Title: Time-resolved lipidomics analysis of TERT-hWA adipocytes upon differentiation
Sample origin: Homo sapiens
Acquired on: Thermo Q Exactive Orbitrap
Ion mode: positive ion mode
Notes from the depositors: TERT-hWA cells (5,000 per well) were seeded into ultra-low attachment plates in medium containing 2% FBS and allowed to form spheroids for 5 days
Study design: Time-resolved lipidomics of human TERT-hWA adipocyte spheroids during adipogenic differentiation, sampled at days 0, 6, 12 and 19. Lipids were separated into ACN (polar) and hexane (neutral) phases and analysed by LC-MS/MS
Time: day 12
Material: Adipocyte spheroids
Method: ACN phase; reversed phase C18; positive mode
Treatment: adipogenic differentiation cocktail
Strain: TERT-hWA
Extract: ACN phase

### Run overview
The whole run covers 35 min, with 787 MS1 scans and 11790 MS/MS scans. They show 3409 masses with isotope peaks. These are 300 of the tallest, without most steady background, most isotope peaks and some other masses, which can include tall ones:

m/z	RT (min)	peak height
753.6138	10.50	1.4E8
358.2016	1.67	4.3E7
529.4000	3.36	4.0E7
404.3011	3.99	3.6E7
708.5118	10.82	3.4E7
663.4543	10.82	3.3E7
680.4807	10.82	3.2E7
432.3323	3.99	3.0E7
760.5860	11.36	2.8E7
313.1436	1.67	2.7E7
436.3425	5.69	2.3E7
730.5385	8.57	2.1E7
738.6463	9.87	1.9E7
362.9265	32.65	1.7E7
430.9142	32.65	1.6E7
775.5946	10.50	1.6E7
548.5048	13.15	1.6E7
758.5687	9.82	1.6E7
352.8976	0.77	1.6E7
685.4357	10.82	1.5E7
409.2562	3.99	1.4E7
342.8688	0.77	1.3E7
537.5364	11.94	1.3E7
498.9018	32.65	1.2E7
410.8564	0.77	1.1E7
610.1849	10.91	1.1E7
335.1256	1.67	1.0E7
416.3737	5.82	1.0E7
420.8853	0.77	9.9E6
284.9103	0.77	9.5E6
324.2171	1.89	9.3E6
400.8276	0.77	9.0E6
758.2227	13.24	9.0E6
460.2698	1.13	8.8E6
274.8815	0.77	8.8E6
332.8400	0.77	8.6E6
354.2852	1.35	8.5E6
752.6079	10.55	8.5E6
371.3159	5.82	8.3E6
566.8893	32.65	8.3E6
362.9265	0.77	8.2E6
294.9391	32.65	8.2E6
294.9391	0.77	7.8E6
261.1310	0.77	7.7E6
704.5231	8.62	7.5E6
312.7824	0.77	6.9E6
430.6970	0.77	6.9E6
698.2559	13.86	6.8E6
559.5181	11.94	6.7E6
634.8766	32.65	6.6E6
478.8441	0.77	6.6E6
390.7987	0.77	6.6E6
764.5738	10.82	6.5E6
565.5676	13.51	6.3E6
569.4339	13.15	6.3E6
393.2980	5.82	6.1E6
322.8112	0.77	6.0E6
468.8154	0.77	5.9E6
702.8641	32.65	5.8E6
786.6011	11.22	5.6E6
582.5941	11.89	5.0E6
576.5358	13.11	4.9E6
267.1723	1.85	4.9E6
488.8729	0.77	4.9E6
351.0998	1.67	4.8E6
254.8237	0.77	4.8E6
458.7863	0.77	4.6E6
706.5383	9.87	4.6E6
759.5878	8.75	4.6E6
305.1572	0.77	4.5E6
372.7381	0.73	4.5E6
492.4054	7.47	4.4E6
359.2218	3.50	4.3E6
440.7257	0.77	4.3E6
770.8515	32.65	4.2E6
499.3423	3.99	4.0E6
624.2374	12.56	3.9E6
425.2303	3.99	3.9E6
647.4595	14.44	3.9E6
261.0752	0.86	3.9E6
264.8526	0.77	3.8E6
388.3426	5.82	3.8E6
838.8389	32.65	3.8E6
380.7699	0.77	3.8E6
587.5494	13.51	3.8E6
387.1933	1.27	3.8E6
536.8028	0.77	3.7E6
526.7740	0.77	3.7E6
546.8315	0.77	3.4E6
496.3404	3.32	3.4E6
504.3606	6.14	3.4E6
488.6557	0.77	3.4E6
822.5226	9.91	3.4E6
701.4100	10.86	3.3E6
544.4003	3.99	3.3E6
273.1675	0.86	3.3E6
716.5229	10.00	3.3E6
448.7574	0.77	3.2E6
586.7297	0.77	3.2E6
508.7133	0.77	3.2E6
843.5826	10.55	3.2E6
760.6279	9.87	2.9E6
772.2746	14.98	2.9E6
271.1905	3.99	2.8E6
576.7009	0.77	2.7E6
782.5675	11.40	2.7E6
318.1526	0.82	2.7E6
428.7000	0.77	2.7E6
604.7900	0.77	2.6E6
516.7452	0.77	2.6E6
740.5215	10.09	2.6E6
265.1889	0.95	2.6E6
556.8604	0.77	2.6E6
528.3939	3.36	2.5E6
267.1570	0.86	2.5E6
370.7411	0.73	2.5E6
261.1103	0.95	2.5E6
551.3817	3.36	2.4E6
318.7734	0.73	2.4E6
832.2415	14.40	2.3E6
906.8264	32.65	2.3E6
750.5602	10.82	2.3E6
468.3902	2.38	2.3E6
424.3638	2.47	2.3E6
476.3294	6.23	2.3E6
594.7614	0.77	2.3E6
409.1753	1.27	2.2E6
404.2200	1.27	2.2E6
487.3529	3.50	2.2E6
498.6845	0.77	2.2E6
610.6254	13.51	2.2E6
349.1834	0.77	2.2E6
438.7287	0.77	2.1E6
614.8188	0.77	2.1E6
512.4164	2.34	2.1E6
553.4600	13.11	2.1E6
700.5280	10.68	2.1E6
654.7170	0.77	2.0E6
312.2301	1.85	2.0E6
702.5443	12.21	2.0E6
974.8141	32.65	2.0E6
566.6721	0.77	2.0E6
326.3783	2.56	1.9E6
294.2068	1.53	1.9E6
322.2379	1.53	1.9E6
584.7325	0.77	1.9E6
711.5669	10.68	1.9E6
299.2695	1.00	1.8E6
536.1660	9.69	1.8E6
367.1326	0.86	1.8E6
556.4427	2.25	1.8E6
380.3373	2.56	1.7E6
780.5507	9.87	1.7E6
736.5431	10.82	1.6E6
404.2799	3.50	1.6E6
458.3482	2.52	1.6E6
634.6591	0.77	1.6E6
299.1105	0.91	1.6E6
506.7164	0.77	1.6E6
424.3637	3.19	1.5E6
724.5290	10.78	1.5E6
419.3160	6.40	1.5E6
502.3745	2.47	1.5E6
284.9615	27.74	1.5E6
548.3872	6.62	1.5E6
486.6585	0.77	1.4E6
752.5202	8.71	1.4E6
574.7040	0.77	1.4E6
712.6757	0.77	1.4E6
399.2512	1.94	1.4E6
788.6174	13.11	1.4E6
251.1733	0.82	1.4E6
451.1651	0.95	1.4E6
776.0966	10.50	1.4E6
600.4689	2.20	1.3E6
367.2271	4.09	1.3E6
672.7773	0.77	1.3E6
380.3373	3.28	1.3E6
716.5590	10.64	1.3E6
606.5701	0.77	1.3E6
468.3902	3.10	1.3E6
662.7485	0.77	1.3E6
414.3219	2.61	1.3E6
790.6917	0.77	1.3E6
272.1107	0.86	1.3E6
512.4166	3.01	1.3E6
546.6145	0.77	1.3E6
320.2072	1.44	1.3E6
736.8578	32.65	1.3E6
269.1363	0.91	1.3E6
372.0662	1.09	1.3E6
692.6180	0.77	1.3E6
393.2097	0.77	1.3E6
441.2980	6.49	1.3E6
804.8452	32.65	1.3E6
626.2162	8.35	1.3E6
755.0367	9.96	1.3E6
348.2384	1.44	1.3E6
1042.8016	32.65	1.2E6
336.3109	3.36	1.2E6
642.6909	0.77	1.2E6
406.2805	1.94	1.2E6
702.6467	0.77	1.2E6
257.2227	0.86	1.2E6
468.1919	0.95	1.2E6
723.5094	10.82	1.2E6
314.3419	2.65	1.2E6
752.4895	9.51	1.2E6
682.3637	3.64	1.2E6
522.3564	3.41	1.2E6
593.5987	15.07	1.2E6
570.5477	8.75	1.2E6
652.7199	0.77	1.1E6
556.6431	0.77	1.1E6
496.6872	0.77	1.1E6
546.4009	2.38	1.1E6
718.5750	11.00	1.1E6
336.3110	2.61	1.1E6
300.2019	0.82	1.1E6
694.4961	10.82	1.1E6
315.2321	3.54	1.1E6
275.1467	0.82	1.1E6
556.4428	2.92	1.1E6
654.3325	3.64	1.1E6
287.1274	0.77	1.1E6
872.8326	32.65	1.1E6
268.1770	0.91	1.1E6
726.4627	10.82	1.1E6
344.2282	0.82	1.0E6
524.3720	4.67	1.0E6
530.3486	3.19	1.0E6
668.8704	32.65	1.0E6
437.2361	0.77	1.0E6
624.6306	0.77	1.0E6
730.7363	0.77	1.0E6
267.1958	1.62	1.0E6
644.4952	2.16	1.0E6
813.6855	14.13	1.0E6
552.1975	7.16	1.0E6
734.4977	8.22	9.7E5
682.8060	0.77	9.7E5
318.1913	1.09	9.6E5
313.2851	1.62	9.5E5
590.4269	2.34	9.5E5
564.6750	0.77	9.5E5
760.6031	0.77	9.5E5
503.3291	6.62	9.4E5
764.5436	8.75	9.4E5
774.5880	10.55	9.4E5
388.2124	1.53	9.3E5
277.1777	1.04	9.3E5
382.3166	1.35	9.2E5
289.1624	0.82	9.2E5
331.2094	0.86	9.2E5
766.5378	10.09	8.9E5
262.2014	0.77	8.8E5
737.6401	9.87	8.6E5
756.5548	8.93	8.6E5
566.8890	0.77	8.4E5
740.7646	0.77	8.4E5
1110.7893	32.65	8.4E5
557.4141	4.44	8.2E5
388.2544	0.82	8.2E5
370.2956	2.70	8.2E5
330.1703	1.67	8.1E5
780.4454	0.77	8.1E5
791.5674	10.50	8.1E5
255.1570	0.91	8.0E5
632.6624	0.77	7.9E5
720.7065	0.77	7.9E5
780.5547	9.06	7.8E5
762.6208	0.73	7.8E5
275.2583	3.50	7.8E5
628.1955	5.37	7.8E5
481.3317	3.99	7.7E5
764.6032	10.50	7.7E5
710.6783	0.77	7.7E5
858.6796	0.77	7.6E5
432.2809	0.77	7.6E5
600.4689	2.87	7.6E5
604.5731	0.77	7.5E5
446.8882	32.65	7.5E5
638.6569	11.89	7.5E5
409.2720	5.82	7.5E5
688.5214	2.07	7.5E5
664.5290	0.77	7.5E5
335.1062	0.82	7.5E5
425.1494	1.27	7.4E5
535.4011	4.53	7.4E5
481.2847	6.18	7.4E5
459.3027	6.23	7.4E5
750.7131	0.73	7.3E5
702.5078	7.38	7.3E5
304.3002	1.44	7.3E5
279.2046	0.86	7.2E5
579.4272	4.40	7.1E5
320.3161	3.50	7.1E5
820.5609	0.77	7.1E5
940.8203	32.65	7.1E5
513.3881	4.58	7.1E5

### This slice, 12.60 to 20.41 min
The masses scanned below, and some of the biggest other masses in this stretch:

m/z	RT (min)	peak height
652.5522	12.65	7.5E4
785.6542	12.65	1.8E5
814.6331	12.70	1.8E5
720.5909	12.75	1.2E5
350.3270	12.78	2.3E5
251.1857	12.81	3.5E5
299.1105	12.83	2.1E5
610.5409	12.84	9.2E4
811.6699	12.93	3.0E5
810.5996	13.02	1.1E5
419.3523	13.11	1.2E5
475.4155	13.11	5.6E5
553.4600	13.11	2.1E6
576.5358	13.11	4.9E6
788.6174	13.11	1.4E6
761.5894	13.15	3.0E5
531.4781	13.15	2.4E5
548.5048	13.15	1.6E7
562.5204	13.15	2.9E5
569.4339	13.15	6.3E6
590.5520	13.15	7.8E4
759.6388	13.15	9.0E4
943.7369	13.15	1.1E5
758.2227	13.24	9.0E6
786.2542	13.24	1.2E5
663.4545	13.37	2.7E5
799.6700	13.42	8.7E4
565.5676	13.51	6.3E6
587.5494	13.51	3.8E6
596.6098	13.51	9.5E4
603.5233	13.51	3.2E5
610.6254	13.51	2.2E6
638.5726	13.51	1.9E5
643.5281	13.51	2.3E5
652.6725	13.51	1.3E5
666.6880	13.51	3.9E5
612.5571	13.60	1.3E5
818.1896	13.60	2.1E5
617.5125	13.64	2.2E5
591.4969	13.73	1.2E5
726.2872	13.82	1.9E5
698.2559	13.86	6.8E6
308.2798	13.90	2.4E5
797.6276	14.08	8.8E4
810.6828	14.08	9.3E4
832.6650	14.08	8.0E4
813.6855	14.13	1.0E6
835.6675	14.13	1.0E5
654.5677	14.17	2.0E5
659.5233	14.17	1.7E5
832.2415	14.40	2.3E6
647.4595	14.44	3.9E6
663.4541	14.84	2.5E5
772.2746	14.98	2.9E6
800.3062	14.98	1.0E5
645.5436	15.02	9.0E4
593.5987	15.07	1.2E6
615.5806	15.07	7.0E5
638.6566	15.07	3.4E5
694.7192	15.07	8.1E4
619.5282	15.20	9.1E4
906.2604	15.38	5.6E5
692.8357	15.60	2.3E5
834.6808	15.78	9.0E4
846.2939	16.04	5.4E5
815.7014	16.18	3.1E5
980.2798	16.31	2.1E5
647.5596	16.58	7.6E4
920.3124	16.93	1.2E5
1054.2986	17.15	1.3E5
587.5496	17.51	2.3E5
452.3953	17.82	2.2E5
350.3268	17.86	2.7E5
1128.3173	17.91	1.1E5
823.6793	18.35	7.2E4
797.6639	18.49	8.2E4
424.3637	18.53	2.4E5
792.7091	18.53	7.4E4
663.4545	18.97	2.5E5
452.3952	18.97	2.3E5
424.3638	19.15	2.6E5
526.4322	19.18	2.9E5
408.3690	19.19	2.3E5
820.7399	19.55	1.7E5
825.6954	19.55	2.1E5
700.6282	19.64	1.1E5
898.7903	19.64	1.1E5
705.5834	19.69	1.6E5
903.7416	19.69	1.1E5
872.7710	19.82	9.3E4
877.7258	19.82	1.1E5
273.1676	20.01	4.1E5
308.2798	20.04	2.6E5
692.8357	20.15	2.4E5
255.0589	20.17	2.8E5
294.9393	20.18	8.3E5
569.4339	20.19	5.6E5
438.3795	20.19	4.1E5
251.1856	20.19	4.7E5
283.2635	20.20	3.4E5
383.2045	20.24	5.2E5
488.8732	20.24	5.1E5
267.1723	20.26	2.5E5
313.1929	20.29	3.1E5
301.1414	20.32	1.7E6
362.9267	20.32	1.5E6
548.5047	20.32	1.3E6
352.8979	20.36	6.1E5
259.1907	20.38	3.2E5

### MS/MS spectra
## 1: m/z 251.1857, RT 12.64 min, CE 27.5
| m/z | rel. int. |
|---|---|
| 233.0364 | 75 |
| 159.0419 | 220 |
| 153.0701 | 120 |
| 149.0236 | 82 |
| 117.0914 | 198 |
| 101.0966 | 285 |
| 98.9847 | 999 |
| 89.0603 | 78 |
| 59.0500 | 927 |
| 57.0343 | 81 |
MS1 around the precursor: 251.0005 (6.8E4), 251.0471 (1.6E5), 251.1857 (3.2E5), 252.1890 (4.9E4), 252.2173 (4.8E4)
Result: Likely formula C12H26O5 ([M+H]+, ion C12H27O5+). Estimated probability 0.98. Class: Organooxygen compounds. The spectrum may be mixed.
Candidates for C12H26O5 [M+H]+, with the chance of each:
- Tetrapropylene glycol, CC(O)COC(C)COC(C)COC(C)CO, p=0.31
- 1-[2-[2-(2-hydroxypropoxy)propoxy]propoxy]propan-2-ol, CC(O)COCC(C)OCC(C)OCC(C)O, p=0.06
- 3-[3-[3-(3-hydroxypropoxy)propoxy]propoxy]propan-1-ol, OCCCOCCCOCCCOCCCO, p=0.05
- CC(O)COC(C)COCC(C)OCC(C)O, p=0.03
- not listed, p=0.55
Peaks:
- 57.0343: C3H5O+
- 59.0500: C3H7O+
- 89.0603: C4H9O2+
- 101.0966: C6H13O+
- 117.0914: C6H13O2+

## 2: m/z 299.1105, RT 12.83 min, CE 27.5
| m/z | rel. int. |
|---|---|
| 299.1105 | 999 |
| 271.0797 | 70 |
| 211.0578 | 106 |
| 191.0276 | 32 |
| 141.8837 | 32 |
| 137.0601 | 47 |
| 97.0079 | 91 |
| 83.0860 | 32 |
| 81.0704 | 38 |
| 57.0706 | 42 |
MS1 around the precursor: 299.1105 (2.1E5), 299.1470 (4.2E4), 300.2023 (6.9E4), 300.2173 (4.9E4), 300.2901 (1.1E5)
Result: Tentatively Triethyl citrate, CCOC(=O)CC(O)(CC(=O)OCC)C(=O)OCC or a related isomer (C12H20O7, [M+Na]+).

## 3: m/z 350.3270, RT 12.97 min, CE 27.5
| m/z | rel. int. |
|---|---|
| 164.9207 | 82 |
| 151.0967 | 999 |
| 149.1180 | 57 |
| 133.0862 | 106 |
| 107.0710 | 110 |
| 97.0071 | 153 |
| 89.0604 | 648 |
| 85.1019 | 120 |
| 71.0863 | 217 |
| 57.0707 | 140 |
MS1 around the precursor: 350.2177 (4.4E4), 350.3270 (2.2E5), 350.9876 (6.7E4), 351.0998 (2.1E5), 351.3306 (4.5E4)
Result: Tentatively 2-[2-(2-tridecoxyethoxy)ethoxy]ethanol, CCCCCCCCCCCCCOCCOCCOCCO or a related isomer (C19H40O4, [M+NH4]+). Estimated probability 0.55. Class: Organooxygen compounds.
Peaks:
- 57.0707: C4H9+
- 71.0863: C5H11+
- 85.1019: C6H13+
- 107.0710: C4H11O3+
- 149.1180: C7H17O3+
- 151.0967: C6H15O4+

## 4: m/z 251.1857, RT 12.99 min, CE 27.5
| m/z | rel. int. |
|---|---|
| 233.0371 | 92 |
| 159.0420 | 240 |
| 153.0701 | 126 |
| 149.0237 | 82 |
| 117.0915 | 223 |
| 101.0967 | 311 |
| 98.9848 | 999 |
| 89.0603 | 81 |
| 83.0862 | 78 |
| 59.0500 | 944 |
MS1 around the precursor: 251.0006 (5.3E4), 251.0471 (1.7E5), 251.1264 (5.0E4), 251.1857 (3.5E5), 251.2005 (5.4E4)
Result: Likely formula C12H26O5 ([M+H]+, ion C12H27O5+). Estimated probability 0.98. Class: Organooxygen compounds. The spectrum may be mixed.
Candidates for C12H26O5 [M+H]+, with the chance of each:
- Tetrapropylene glycol, CC(O)COC(C)COC(C)COC(C)CO, p=0.31
- 1-[2-[2-(2-hydroxypropoxy)propoxy]propoxy]propan-2-ol, CC(O)COCC(C)OCC(C)OCC(C)O, p=0.06
- 3-[3-[3-(3-hydroxypropoxy)propoxy]propoxy]propan-1-ol, OCCCOCCCOCCCOCCCO, p=0.05
- CC(O)COC(C)COCC(C)OCC(C)O, p=0.03
- not listed, p=0.55
Peaks:
- 59.0500: C3H7O+
- 83.0862: C6H11+
- 89.0603: C4H9O2+
- 101.0967: C6H13O+
- 117.0915: C6H13O2+

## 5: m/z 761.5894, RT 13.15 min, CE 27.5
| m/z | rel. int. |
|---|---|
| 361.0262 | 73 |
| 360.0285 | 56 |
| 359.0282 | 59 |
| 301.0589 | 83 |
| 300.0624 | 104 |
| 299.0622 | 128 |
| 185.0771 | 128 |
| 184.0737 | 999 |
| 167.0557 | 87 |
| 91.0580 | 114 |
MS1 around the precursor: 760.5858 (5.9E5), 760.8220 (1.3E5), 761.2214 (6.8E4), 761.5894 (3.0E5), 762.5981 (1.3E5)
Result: Likely the lipid PC 34:1 (C42H82NO8P, [M+H]+). What was isolated is the M+1 isotope of that ion. Estimated probability 0.76.

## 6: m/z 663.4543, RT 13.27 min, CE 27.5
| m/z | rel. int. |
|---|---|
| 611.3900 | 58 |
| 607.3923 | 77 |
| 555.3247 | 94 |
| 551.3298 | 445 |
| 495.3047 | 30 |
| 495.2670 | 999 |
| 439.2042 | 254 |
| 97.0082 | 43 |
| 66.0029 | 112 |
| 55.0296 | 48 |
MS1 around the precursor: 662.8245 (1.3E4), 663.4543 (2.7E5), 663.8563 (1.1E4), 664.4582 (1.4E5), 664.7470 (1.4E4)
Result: Likely Tris(2,4-di-tert-butylphenyl)phosphate, CC(C)(C)c1ccc(OP(=O)(Oc2ccc(C(C)(C)C)cc2C(C)(C)C)Oc2ccc(C(C)(C)C)cc2C(C)(C)C)c(C(C)(C)C)c1 (C42H63O4P, [M+H]+). Estimated probability 0.77. Class: Organic phosphoric acids and derivatives.
Candidates for C42H63O4P [M+H]+, with the chance of each:
- Tris(2,4-di-tert-butylphenyl)phosphate, CC(C)(C)c1ccc(OP(=O)(Oc2ccc(C(C)(C)C)cc2C(C)(C)C)Oc2ccc(C(C)(C)C)cc2C(C)(C)C)c(C(C)(C)C)c1, p=0.77
- tris(3,5-ditert-butylphenyl) phosphate, CC(C)(C)c1cc(OP(=O)(Oc2cc(C(C)(C)C)cc(C(C)(C)C)c2)Oc2cc(C(C)(C)C)cc(C(C)(C)C)c2)cc(C(C)(C)C)c1, p=0.04
- not listed, p=0.19
Peaks:
- 439.2042: C26H32O4P+
- 495.2670: C30H40O4P+
- 551.3298: C34H48O4P+
- 607.3923: C38H56O4P+

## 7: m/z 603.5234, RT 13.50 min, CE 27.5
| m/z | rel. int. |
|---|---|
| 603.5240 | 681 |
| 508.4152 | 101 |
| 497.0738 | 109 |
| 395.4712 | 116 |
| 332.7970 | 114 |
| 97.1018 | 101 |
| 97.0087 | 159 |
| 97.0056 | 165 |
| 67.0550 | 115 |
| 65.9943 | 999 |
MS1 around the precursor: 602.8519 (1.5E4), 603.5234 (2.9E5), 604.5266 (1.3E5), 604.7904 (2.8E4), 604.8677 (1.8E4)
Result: Composition C36H72KN2O2+; not identified further. This ion alone may not settle the call. Some main peaks are unassigned, so the spectrum may be mixed.

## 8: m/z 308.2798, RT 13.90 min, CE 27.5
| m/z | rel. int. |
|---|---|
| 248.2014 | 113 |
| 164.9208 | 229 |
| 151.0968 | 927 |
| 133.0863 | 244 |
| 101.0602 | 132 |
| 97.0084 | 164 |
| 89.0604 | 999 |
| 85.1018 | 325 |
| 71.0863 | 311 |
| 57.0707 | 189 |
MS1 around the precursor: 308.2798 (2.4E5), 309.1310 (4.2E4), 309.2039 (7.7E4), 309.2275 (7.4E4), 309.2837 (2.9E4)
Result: Tentatively 2-[2-(2-decoxyethoxy)ethoxy]ethanol, CCCCCCCCCCOCCOCCOCCO or a related isomer (C16H34O4, [M+NH4]+). Estimated probability 0.51. Class: Organooxygen compounds.
Candidates for C16H34O4 [M+NH4]+, with the chance of each:
- 2-[2-(2-decoxyethoxy)ethoxy]ethanol, CCCCCCCCCCOCCOCCOCCO, p=0.39
- 2-[2-(2-decan-2-yloxyethoxy)ethoxy]ethanol, CCCCCCCCC(C)OCCOCCOCCO, p=0.18
- not listed, p=0.43
Peaks:
- 57.0707: C4H9+
- 71.0863: C5H11+
- 85.1018: C6H13+
- 101.0602: C5H9O2+
- 151.0968: C6H15O4+

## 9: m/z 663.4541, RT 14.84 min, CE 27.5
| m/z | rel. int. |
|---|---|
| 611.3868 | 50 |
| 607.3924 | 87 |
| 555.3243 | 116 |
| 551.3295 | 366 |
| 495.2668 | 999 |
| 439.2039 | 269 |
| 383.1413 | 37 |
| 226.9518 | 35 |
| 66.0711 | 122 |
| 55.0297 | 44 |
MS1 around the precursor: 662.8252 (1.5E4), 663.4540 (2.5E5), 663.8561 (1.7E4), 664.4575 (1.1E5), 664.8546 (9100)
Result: Likely Tris(2,4-di-tert-butylphenyl)phosphate, CC(C)(C)c1ccc(OP(=O)(Oc2ccc(C(C)(C)C)cc2C(C)(C)C)Oc2ccc(C(C)(C)C)cc2C(C)(C)C)c(C(C)(C)C)c1 (C42H63O4P, [M+H]+). Estimated probability 0.77. Class: Organic phosphoric acids and derivatives.
Candidates for C42H63O4P [M+H]+, with the chance of each:
- Tris(2,4-di-tert-butylphenyl)phosphate, CC(C)(C)c1ccc(OP(=O)(Oc2ccc(C(C)(C)C)cc2C(C)(C)C)Oc2ccc(C(C)(C)C)cc2C(C)(C)C)c(C(C)(C)C)c1, p=0.77
- tris(3,5-ditert-butylphenyl) phosphate, CC(C)(C)c1cc(OP(=O)(Oc2cc(C(C)(C)C)cc(C(C)(C)C)c2)Oc2cc(C(C)(C)C)cc(C(C)(C)C)c2)cc(C(C)(C)C)c1, p=0.04
- not listed, p=0.19
Peaks:
- 439.2039: C26H32O4P+
- 495.2668: C30H40O4P+
- 551.3295: C34H48O4P+
- 607.3924: C38H56O4P+

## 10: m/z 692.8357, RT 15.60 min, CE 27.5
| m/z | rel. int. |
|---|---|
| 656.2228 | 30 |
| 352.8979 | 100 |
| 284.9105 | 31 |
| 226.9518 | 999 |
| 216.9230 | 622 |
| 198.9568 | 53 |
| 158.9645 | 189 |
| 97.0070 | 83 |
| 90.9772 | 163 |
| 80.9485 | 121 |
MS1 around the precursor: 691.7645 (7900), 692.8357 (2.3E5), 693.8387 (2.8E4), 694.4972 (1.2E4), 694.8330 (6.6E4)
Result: Likely inorganic or metal-containing ion. Estimated probability 0.80.

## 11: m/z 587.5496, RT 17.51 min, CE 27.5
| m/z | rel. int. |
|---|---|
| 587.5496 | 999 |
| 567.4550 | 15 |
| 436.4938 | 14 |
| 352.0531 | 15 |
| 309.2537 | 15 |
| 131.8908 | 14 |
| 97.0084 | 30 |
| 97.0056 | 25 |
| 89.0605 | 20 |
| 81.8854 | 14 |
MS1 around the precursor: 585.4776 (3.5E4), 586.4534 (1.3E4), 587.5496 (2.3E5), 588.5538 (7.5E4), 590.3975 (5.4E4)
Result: Composition C36H72N2NaO2+; not identified further. This ion alone may not settle the call.

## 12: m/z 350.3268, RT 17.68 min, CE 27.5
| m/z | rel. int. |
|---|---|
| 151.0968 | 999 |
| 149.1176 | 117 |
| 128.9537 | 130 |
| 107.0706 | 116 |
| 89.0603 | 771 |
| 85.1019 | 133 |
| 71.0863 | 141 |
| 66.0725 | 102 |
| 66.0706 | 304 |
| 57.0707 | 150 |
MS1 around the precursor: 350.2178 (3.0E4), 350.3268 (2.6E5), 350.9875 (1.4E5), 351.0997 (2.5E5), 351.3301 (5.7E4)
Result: Likely formula C19H40O4 ([M+NH4]+, ion C19H44NO4+). Estimated probability 0.90. Class: Organooxygen compounds.
Candidates for C19H40O4 [M+NH4]+, with the chance of each:
- 2-[2-(2-tridecoxyethoxy)ethoxy]ethanol, CCCCCCCCCCCCCOCCOCCOCCO, p=0.50
- 2-[2-(2-tridecan-2-yloxyethoxy)ethoxy]ethanol, CCCCCCCCCCCC(C)OCCOCCOCCO, p=0.07
- 2-[2-[2-(11-methyldodecoxy)ethoxy]ethoxy]ethanol, CC(C)CCCCCCCCCCOCCOCCOCCO, p=0.03
- not listed, p=0.40
Peaks:
- 57.0707: C4H9+
- 71.0863: C5H11+
- 85.1019: C6H13+
- 107.0706: C4H11O3+
- 149.1176: C7H17O3+
- 151.0968: C6H15O4+

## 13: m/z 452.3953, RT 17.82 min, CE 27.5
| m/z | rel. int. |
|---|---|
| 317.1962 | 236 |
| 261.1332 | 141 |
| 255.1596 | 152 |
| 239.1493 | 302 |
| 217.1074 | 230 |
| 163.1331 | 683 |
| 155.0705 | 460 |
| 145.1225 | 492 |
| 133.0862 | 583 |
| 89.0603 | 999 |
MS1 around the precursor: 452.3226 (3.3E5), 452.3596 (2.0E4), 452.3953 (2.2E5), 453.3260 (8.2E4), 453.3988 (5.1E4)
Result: Likely formula C24H50O6 ([M+NH4]+, ion C24H54NO6+). Estimated probability 0.79. The spectrum may be mixed.
Candidates for C24H50O6 [M+NH4]+, with the chance of each:
- CCCCCCCCCCCCCCOCCOCCOCCOCCOCCO, p=0.15
- CCCCCCCCCCOCCOCCOCCOCCOCCOCCCC, p=0.09
- not listed, p=0.76
Peaks:
- 145.1225: C8H17O2+
- 155.0705: C8H11O3+
- 163.1331: C8H19O3+
- 239.1493: C10H23O6+

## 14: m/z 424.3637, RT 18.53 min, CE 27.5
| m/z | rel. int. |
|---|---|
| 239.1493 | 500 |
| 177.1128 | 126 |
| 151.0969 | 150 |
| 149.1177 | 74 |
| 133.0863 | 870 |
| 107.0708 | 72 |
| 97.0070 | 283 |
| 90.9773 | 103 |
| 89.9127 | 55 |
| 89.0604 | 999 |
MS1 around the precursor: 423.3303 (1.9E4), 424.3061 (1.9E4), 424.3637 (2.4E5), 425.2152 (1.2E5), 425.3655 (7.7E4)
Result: Likely Laureth-5, CCCCCCCCCCCCOCCOCCOCCOCCOCCO or a close isomer (C22H46O6, [M+NH4]+). Estimated probability 0.76. Class: Organooxygen compounds.
Candidates for C22H46O6 [M+NH4]+, with the chance of each:
- Laureth-5, CCCCCCCCCCCCOCCOCCOCCOCCOCCO, p=0.48
- CCCCCCCCCCC(C)OCCOCCOCCOCCOCCO, p=0.17
- CCCCCCCCCC(CC)OCCOCCOCCOCCOCCO, p=0.09
- CCCCCCCC(CCCC)OCCOCCOCCOCCOCCO, p=0.04
- not listed, p=0.22
Peaks:
- 107.0708: C4H11O3+
- 149.1177: C7H17O3+
- 151.0969: C6H15O4+
- 239.1493: C10H23O6+

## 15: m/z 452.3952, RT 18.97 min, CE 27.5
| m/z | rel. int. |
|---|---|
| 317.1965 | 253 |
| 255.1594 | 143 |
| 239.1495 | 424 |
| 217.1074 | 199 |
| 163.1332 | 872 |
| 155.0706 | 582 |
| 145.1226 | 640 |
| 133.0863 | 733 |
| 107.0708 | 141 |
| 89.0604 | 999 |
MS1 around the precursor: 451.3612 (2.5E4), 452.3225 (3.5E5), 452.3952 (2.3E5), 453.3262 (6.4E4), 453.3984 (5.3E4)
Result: Likely formula C24H50O6 ([M+NH4]+, ion C24H54NO6+). Estimated probability 0.79. The spectrum may be mixed.
Candidates for C24H50O6 [M+NH4]+, with the chance of each:
- CCCCCCCCCCCCCCOCCOCCOCCOCCOCCO, p=0.15
- CCCCCCCCCCOCCOCCOCCOCCOCCOCCCC, p=0.09
- not listed, p=0.76
Peaks:
- 107.0708: C4H11O3+
- 145.1226: C8H17O2+
- 155.0706: C8H11O3+
- 163.1332: C8H19O3+
- 239.1495: C10H23O6+

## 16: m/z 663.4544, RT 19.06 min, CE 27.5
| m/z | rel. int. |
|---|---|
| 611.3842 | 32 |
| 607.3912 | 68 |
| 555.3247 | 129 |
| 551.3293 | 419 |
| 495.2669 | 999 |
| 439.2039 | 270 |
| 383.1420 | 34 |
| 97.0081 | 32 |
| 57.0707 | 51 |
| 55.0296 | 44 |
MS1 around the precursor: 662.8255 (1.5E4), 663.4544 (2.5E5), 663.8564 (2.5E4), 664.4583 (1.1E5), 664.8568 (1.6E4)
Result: Likely Tris(2,4-di-tert-butylphenyl)phosphate, CC(C)(C)c1ccc(OP(=O)(Oc2ccc(C(C)(C)C)cc2C(C)(C)C)Oc2ccc(C(C)(C)C)cc2C(C)(C)C)c(C(C)(C)C)c1 (C42H63O4P, [M+H]+). Estimated probability 0.77. Class: Organic phosphoric acids and derivatives.
Candidates for C42H63O4P [M+H]+, with the chance of each:
- Tris(2,4-di-tert-butylphenyl)phosphate, CC(C)(C)c1ccc(OP(=O)(Oc2ccc(C(C)(C)C)cc2C(C)(C)C)Oc2ccc(C(C)(C)C)cc2C(C)(C)C)c(C(C)(C)C)c1, p=0.77
- tris(3,5-ditert-butylphenyl) phosphate, CC(C)(C)c1cc(OP(=O)(Oc2cc(C(C)(C)C)cc(C(C)(C)C)c2)Oc2cc(C(C)(C)C)cc(C(C)(C)C)c2)cc(C(C)(C)C)c1, p=0.04
- not listed, p=0.19
Peaks:
- 57.0707: C4H9+ (*C(C)(C)C)
- 439.2039: C26H32O4P+
- 495.2669: C30H40O4P+
- 551.3293: C34H48O4P+
- 607.3912: C38H56O4P+

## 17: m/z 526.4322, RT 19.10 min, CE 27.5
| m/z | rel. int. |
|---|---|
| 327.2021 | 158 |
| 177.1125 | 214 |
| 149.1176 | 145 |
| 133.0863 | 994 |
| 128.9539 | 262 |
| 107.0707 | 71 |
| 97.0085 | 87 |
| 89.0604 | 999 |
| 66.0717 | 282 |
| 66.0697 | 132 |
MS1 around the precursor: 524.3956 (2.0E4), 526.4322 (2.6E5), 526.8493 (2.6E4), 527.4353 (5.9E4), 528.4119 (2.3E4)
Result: Likely formula C27H56O8 ([M+NH4]+, ion C27H60NO8+). Estimated probability 0.89. Class: Organooxygen compounds.
Candidates for C27H56O8 [M+NH4]+, with the chance of each:
- CCCCCCCCCCCCCOCCOCCOCCOCCOCCOCCOCCO, p=0.27
- CC(C)CCCCCCCCCCOCCOCCOCCOCCOCCOCCOCCO, p=0.07
- CCCCCCCCCCCC(C)OCCOCCOCCOCCOCCOCCOCCO (in silico), p=0.04
- not listed, p=0.62
Peaks:
- 107.0707: C4H11O3+
- 149.1176: C7H17O3+
- 327.2021: C14H31O8+

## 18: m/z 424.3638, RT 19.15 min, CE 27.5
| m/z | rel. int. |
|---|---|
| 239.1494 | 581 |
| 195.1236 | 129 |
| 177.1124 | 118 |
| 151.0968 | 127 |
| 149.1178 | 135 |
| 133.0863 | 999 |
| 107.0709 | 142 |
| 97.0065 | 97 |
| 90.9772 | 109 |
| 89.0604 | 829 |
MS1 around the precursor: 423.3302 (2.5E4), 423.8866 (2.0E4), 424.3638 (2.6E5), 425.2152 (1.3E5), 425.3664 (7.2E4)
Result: Likely Laureth-5, CCCCCCCCCCCCOCCOCCOCCOCCOCCO or a close isomer (C22H46O6, [M+NH4]+). Estimated probability 0.75. Class: Organooxygen compounds.
Candidates for C22H46O6 [M+NH4]+, with the chance of each:
- Laureth-5, CCCCCCCCCCCCOCCOCCOCCOCCOCCO, p=0.47
- CCCCCCCCCCC(C)OCCOCCOCCOCCOCCO, p=0.17
- CCCCCCCCCC(CC)OCCOCCOCCOCCOCCO, p=0.09
- CCCCCCCC(CCCC)OCCOCCOCCOCCOCCO, p=0.04
- not listed, p=0.23
Peaks:
- 107.0709: C4H11O3+
- 149.1178: C7H17O3+
- 151.0968: C6H15O4+
- 195.1236: C8H19O5+
- 239.1494: C10H23O6+

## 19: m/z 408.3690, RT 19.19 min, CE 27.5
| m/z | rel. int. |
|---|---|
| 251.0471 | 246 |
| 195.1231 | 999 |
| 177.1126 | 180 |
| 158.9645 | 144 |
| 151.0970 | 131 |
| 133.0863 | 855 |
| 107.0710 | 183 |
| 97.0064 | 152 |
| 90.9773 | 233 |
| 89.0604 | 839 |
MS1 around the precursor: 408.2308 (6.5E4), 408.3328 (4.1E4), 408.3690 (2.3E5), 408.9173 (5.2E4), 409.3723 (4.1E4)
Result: Tentative composition C22H50NO5+. Estimated probability 0.64.
Candidates for C22H46O5 [M+NH4]+, with the chance of each:
- 2-[2-[2-(2-tetradecoxyethoxy)ethoxy]ethoxy]ethanol, CCCCCCCCCCCCCCOCCOCCOCCOCCO, p=0.39
- CCCCCCCCCCCCC(C)OCCOCCOCCOCCO (in silico), p=0.03
- not listed, p=0.58
Peaks:
- 107.0710: C4H11O3+
- 151.0970: C6H15O4+
- 195.1231: C8H19O5+

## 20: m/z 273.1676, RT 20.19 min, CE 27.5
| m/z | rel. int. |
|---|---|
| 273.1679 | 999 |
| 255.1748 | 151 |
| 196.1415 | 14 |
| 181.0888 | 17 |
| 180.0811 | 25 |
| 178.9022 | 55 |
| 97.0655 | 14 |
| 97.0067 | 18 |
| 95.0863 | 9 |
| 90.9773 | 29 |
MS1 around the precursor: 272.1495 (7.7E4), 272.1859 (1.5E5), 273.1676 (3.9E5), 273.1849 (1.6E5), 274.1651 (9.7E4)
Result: Composition C12H26NaO5+; not identified further. This ion alone may not settle the call.

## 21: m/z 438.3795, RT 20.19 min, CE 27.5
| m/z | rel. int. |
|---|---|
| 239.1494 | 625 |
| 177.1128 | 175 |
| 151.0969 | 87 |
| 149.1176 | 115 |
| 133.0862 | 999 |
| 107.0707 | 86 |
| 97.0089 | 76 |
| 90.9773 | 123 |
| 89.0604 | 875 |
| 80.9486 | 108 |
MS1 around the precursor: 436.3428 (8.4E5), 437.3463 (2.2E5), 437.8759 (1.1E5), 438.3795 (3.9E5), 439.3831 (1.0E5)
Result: Likely formula C23H48O6 ([M+NH4]+, ion C23H52NO6+). Estimated probability 0.88. Class: Organooxygen compounds.
Candidates for C23H48O6 [M+NH4]+, with the chance of each:
- 2-[2-[2-[2-(2-tridecoxyethoxy)ethoxy]ethoxy]ethoxy]ethanol, CCCCCCCCCCCCCOCCOCCOCCOCCOCCO, p=0.13
- CCCCCCCCCCCC(C)OCCOCCOCCOCCOCCO (in silico), p=0.08
- CCCCCCCC(CCCCC)OCCOCCOCCOCCOCCO, p=0.03
- not listed, p=0.76
Peaks:
- 107.0707: C4H11O3+
- 149.1176: C7H17O3+
- 151.0969: C6H15O4+
- 239.1494: C10H23O6+

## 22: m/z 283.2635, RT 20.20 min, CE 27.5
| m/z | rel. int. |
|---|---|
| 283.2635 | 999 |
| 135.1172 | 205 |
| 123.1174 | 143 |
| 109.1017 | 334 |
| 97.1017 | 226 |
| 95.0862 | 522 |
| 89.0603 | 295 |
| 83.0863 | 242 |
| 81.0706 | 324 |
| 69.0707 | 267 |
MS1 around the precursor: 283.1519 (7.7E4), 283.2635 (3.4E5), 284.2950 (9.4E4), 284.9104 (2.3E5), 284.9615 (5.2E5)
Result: Likely formula C18H34O2 ([M+H]+, ion C18H35O2+). Estimated probability 0.80.
Peaks:
- 69.0707: C5H9+
- 81.0706: C6H9+
- 83.0863: C6H11+
- 95.0862: C7H11+
- 97.1017: C7H13+
- 109.1017: C8H13+
- 123.1174: C9H15+
- 135.1172: C10H15+
- 283.2635: C18H35O2+ precursor

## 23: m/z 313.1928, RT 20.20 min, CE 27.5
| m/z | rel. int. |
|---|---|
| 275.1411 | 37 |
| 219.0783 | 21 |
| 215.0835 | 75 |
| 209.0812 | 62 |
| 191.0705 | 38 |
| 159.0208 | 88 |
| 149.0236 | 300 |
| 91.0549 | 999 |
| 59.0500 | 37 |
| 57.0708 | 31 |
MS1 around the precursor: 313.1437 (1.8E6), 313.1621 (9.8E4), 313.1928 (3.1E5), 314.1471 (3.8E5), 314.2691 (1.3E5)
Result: Small ions: 91.0549 C7H7+. Often a marker: 91.0549 (benzyl or tropylium); isomers are possible. Ranked ion formulas (unconfirmed): C17H30O3P+, score 0.19. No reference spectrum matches. The spectrum may be mixed.

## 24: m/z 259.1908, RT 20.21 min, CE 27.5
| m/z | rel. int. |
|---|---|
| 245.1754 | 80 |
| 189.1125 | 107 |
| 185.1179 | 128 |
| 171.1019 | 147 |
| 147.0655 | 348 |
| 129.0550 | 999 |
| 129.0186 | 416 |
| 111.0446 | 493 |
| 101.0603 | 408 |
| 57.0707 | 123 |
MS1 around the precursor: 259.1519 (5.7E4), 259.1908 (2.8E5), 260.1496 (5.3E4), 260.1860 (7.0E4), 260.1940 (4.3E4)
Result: Likely formula C14H26O4 ([M+H]+, ion C14H27O4+). Estimated probability 1.00. Class: Fatty Acyls.
Peaks:
- 57.0707: C4H9+
- 101.0603: C5H9O2+
- 111.0446: C6H7O2+
- 129.0550: C6H9O3+
- 147.0655: C6H11O4+
- 171.1019: C9H15O3+
- 185.1179: C10H17O3+
- 189.1125: C9H17O4+
- 245.1754: C13H25O4+

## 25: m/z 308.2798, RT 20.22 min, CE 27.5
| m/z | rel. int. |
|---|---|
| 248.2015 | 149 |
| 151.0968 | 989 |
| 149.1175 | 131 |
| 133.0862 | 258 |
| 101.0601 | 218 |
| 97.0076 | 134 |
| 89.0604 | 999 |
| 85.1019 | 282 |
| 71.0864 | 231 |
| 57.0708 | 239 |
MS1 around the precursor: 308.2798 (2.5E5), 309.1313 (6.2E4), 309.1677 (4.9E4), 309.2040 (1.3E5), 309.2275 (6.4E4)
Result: Tentatively 2-[2-(2-decoxyethoxy)ethoxy]ethanol, CCCCCCCCCCOCCOCCOCCO or a related isomer (C16H34O4, [M+NH4]+). Estimated probability 0.51. Class: Organooxygen compounds.
Candidates for C16H34O4 [M+NH4]+, with the chance of each:
- 2-[2-(2-decoxyethoxy)ethoxy]ethanol, CCCCCCCCCCOCCOCCOCCO, p=0.39
- 2-[2-(2-decan-2-yloxyethoxy)ethoxy]ethanol, CCCCCCCCC(C)OCCOCCOCCO, p=0.18
- not listed, p=0.43
Peaks:
- 57.0708: C4H9+
- 71.0864: C5H11+
- 85.1019: C6H13+
- 101.0601: C5H9O2+
- 149.1175: C7H17O3+
- 151.0968: C6H15O4+

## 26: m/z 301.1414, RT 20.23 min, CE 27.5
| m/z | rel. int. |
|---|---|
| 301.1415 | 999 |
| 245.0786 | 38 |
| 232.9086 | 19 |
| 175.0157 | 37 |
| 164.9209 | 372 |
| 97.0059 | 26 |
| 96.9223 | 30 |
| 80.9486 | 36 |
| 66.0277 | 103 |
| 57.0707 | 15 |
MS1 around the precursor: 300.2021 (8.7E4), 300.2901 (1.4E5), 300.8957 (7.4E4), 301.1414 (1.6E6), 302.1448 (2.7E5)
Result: Tentative composition C16H22NaO4+. This scan alone may not settle the call.

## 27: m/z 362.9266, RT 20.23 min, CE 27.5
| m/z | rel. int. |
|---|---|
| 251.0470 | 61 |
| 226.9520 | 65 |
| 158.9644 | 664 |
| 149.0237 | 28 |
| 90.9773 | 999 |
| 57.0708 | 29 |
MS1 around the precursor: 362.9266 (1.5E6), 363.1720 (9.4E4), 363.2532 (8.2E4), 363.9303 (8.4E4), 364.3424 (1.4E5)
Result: Likely salt cluster ion. Estimated probability 0.94.

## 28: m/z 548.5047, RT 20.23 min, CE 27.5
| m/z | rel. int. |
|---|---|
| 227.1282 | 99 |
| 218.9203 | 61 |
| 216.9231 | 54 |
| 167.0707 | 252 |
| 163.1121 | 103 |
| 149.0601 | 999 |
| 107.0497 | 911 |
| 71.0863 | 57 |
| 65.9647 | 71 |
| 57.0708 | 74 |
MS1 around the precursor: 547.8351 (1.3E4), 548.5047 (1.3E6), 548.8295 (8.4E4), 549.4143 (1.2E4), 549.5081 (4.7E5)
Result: Likely Irganox 1076, CCCCCCCCCCCCCCCCCCOC(=O)CCc1cc(C(C)(C)C)c(O)c(C(C)(C)C)c1 or a close isomer (C35H62O3, [M+NH4]+). Estimated probability 0.83. Class: Fatty Acyls.
Peaks:
- 57.0708: C4H9+
- 71.0863: C5H11+
- 107.0497: C7H7O+
- 149.0601: C9H9O2+
- 163.1121: C11H15O+
- 167.0707: C9H11O3+

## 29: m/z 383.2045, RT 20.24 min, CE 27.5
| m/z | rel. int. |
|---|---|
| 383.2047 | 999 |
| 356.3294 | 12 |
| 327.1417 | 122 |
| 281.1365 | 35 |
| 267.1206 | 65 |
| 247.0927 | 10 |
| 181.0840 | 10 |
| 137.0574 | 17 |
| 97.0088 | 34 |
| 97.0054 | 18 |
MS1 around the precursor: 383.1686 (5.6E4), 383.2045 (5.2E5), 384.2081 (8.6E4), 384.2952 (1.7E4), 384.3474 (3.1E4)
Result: Tentatively Tributyl citrate, CCCCOC(=O)CC(O)(CC(=O)OCCCC)C(=O)OCCCC (C18H32O7, [M+Na]+). Estimated probability 0.62. Class: Carboxylic acids and derivatives.
Candidates for C18H32O7 [M+Na]+, with the chance of each:
- Tributyl citrate, CCCCOC(=O)CC(O)(CC(=O)OCCCC)C(=O)OCCCC, p=0.62
- tris(2-methylpropyl) 2-hydroxypropane-1,2,3-tricarboxylate, CC(C)COC(=O)CC(O)(CC(=O)OCC(C)C)C(=O)OCC(C)C, p=0.07
- not listed, p=0.31
Peaks:
- 137.0574: C6H10NaO2+
- 181.0840: C8H14NaO3+
- 267.1206: C12H20NaO5+
- 281.1365: C13H22NaO5+
- 327.1417: C14H24NaO7+
- 383.2047: C18H32NaO7+ precursor

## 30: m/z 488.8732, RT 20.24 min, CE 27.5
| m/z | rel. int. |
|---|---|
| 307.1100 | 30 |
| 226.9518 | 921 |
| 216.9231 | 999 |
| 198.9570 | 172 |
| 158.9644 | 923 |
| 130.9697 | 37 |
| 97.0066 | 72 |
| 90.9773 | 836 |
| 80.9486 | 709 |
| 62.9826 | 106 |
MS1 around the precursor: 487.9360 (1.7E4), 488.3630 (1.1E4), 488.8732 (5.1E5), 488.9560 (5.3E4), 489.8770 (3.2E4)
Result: Likely inorganic or metal-containing ion. Estimated probability 0.80.

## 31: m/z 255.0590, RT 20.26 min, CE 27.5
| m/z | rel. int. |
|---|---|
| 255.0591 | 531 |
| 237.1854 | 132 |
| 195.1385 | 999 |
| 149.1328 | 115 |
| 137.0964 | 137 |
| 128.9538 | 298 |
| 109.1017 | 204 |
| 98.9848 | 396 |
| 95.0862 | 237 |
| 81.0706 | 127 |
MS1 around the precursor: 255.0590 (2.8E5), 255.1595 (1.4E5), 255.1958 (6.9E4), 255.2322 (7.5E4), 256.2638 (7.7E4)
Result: Formula: undetermined. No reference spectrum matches. The spectrum may be mixed.

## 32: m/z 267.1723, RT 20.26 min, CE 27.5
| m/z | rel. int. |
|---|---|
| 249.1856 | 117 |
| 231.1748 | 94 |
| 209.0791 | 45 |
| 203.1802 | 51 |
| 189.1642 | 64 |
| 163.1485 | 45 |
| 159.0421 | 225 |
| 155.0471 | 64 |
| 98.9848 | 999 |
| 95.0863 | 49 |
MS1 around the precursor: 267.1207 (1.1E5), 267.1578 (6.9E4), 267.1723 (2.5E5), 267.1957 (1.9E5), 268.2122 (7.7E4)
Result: Likely formula C12H27O4P ([M+H]+, ion C12H28O4P+). This scan alone may not settle the call. Estimated probability 0.81. The spectrum may be mixed.
Candidates for C12H27O4P [M+H]+, with the chance of each:
- Tributyl phosphate, CCCCOP(=O)(OCCCC)OCCCC, p=0.23
- Triisobutyl phosphate, CC(C)COP(=O)(OCC(C)C)OCC(C)C, p=0.06
- not listed, p=0.71
Peaks:
- 95.0863: C7H11+
- 98.9848: H4O4P+
- 155.0471: C4H12O4P+
- 163.1485: C12H19+

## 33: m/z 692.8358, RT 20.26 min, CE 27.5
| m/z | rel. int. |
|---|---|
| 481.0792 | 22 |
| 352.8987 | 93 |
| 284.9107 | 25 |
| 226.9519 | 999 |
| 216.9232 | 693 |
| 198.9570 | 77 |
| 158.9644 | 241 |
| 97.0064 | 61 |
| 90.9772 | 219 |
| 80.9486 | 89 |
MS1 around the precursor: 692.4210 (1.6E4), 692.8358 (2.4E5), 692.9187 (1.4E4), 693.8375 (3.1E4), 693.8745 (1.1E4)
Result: Likely inorganic or metal-containing ion. Estimated probability 0.80.

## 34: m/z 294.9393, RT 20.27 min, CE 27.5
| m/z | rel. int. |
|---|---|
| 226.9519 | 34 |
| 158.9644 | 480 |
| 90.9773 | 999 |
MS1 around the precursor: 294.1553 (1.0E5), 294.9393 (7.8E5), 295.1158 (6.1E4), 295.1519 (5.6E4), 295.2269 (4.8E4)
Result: Likely salt cluster ion. Estimated probability 0.80.

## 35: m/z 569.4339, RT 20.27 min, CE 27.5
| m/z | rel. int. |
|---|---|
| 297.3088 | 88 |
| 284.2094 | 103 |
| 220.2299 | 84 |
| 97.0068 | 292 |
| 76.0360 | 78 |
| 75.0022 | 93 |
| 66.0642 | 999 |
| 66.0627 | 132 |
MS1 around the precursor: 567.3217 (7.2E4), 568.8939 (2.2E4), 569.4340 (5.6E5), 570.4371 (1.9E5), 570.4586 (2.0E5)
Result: Composition C35H62KO3+; not identified further. This ion alone may not settle the call. Some main peaks are unassigned, so the spectrum may be mixed.

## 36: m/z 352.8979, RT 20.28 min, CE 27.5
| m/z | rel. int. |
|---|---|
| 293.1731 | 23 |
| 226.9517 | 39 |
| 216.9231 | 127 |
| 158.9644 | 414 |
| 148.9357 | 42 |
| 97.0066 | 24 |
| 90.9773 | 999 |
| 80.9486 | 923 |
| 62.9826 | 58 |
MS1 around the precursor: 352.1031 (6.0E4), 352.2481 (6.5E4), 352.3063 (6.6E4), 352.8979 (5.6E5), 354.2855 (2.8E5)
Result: Likely inorganic or metal-containing ion. Estimated probability 0.80.

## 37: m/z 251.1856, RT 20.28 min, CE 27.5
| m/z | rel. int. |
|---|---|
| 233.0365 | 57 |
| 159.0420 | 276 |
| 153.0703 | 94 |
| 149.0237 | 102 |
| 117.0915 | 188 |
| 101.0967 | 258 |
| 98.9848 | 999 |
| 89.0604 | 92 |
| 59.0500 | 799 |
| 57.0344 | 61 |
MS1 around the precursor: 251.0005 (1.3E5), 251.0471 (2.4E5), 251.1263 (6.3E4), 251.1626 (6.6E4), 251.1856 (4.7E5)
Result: Likely formula C12H26O5 ([M+H]+, ion C12H27O5+). The spectrum may be mixed.

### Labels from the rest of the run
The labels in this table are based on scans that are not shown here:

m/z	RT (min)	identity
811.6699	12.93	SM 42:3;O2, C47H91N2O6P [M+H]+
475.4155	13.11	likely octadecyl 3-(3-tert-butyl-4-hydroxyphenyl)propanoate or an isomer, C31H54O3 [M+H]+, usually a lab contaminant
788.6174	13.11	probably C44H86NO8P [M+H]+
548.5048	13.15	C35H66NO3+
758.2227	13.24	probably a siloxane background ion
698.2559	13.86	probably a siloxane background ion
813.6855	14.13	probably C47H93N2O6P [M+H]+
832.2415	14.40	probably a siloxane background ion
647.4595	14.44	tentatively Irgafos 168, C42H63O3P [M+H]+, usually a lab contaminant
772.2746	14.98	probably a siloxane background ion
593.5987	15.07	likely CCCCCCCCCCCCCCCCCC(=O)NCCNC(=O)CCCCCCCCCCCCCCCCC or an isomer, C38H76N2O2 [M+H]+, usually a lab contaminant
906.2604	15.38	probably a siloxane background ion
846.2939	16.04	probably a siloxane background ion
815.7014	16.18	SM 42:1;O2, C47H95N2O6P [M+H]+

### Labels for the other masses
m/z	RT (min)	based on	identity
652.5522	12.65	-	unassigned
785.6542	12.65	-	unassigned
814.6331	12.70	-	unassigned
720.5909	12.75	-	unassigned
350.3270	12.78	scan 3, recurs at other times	tentatively 2-[2-(2-tridecoxyethoxy)ethoxy]ethanol or an isomer, C19H40O4 [M+NH4]+, usually a lab contaminant (perhaps background, or a peak's tail)
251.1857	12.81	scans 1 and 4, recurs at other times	probably C12H26O5 [M+H]+ (the spectrum may be mixed) (perhaps background, or a peak's tail)
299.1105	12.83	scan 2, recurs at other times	tentatively Triethyl citrate or an isomer, C12H20O7 [M+Na]+, usually a lab contaminant (perhaps background, or a peak's tail)
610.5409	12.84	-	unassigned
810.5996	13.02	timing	probably [M+Na]+ of the molecule that gives 788.6174 (C44H86NO8P)
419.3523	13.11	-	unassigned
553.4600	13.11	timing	probably [M+Na]+ of the molecule that gives 548.5048 (C35H62O3)
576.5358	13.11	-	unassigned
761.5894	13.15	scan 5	perhaps an isotope peak of C42H83NO8P+
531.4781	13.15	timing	probably [M+H]+ of the molecule that gives 548.5048 (C35H62O3)
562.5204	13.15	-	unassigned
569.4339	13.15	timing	probably [M+K]+ of the molecule that gives 548.5048 (C35H62O3)
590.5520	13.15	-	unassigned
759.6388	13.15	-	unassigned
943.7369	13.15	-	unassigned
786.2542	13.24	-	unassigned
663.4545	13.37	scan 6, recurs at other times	likely Tris(2,4-di-tert-butylphenyl)phosphate, C42H63O4P [M+H]+, usually a lab contaminant (perhaps background, or a peak's tail)
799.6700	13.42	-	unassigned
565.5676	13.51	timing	probably [M+H]+ of the molecule that gives 603.5233 (C36H72N2O2)
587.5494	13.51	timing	probably [M+Na]+ of the molecule that gives 603.5233 (C36H72N2O2)
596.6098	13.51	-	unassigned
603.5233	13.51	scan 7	probably C36H72KN2O2+ (the spectrum may be mixed), which with 565.5676 and 587.5494 fits [M+K]+ of C36H72N2O2
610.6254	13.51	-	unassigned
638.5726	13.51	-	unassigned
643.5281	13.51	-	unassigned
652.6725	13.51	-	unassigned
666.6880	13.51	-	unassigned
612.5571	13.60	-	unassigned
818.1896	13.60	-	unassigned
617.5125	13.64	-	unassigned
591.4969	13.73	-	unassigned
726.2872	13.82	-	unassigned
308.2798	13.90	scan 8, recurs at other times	tentatively 2-[2-(2-decoxyethoxy)ethoxy]ethanol or an isomer, C16H34O4 [M+NH4]+, usually a lab contaminant (perhaps background, or a peak's tail)
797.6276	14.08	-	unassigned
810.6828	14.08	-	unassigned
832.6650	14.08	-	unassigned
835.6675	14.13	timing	probably [M+Na]+ of the molecule that gives 813.6855 (C47H93N2O6P)
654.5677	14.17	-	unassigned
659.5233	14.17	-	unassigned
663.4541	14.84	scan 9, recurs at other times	likely Tris(2,4-di-tert-butylphenyl)phosphate, C42H63O4P [M+H]+, usually a lab contaminant (perhaps background, or a peak's tail)
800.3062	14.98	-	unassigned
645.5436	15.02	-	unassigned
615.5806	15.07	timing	probably [M+Na]+ of the molecule that gives 593.5987 (C38H76N2O2), usually a lab contaminant
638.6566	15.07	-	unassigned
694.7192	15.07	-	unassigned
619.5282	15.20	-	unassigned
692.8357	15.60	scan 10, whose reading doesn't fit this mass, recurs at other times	unassigned (perhaps background, or a peak's tail)
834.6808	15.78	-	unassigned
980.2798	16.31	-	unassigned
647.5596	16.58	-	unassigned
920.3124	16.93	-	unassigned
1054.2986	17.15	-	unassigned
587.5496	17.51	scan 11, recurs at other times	probably C36H72N2NaO2+ (perhaps background, or a peak's tail)
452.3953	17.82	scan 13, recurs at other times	probably C24H50O6 [M+NH4]+ (the spectrum may be mixed) (perhaps background, or a peak's tail)
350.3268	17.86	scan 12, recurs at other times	probably C19H40O4 [M+NH4]+ (perhaps background, or a peak's tail)
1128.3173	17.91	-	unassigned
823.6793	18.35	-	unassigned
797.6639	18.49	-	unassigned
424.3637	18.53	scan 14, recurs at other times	likely Laureth-5 or an isomer, C22H46O6 [M+NH4]+, usually a lab contaminant (perhaps background, or a peak's tail)
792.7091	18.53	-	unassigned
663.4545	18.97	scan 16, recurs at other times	likely Tris(2,4-di-tert-butylphenyl)phosphate, C42H63O4P [M+H]+, usually a lab contaminant (perhaps background, or a peak's tail)
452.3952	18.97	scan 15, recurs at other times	probably C24H50O6 [M+NH4]+ (the spectrum may be mixed) (perhaps background, or a peak's tail)
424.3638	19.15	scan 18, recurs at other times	likely Laureth-5 or an isomer, C22H46O6 [M+NH4]+, usually a lab contaminant (perhaps background, or a peak's tail)
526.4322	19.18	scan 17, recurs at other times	probably C27H56O8 [M+NH4]+ (perhaps background, or a peak's tail)
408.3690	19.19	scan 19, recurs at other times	tentatively C22H50NO5+ (perhaps background, or a peak's tail)
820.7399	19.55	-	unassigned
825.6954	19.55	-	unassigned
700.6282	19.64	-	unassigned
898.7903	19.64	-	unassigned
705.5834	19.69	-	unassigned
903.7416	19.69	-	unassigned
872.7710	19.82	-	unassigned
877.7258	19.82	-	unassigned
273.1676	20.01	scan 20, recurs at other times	probably C12H26NaO5+ (perhaps background, or a peak's tail)
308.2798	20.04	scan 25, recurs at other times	tentatively 2-[2-(2-decoxyethoxy)ethoxy]ethanol or an isomer, C16H34O4 [M+NH4]+, usually a lab contaminant (perhaps background, or a peak's tail)
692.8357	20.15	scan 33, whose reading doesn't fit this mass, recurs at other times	unassigned (perhaps background, or a peak's tail)
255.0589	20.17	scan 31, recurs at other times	unassigned (perhaps background, or a peak's tail)
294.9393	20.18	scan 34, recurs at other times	probably a salt cluster ion (perhaps background, or a peak's tail)
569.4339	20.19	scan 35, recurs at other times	probably C35H62KO3+ (the spectrum may be mixed) (perhaps background, or a peak's tail)
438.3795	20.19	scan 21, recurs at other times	probably C23H48O6 [M+NH4]+ (perhaps background, or a peak's tail)
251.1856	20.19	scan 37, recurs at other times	probably C12H26O5 [M+H]+ (the spectrum may be mixed) (perhaps background, or a peak's tail)
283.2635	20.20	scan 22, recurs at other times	probably C18H34O2 [M+H]+ (perhaps background, or a peak's tail)
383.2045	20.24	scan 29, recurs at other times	tentatively Tributyl citrate, C18H32O7 [M+Na]+, usually a lab contaminant (perhaps background, or a peak's tail)
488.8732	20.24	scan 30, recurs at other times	probably an inorganic or metal-containing ion (perhaps background, or a peak's tail)
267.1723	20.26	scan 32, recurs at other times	probably C12H27O4P [M+H]+ (the spectrum may be mixed) (perhaps background, or a peak's tail)
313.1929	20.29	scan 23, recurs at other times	unassigned (perhaps background, or a peak's tail)
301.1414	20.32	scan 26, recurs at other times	tentatively C16H22NaO4+ (perhaps background, or a peak's tail)
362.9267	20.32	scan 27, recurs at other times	probably a salt cluster ion (perhaps background, or a peak's tail)
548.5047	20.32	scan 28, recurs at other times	likely Irganox 1076 or an isomer, C35H62O3 [M+NH4]+, usually a lab contaminant (perhaps background, or a peak's tail)
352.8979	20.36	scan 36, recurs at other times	probably an inorganic or metal-containing ion (perhaps background, or a peak's tail)
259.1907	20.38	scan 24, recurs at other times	probably C14H26O4 [M+H]+ (perhaps background, or a peak's tail)

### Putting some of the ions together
- At 13.11 min, 2 masses probably come from one molecule, C44H86NO8P: 788.6174 [M+H]+ and 810.5996 [M+Na]+.
- At 13.15 min, 4 masses probably come from one molecule, C35H62O3: 548.5048 [M+NH4]+, 531.4781 [M+H]+, 553.4600 [M+Na]+ and 569.4339 [M+K]+.
- At 13.51 min, 3 masses probably come from one molecule, C36H72N2O2: 603.5233 [M+K]+, 565.5676 [M+H]+ and 587.5494 [M+Na]+.
- At 14.13 min, 2 masses probably come from one molecule, C47H93N2O6P: 813.6855 [M+H]+ and 835.6675 [M+Na]+.
- At 15.07 min, 2 masses probably come from one molecule, likely CCCCCCCCCCCCCCCCCC(=O)NCCNC(=O)CCCCCCCCCCCCCCCCC or an isomer (C38H76N2O2), usually a lab contaminant: 593.5987 [M+H]+ and 615.5806 [M+Na]+.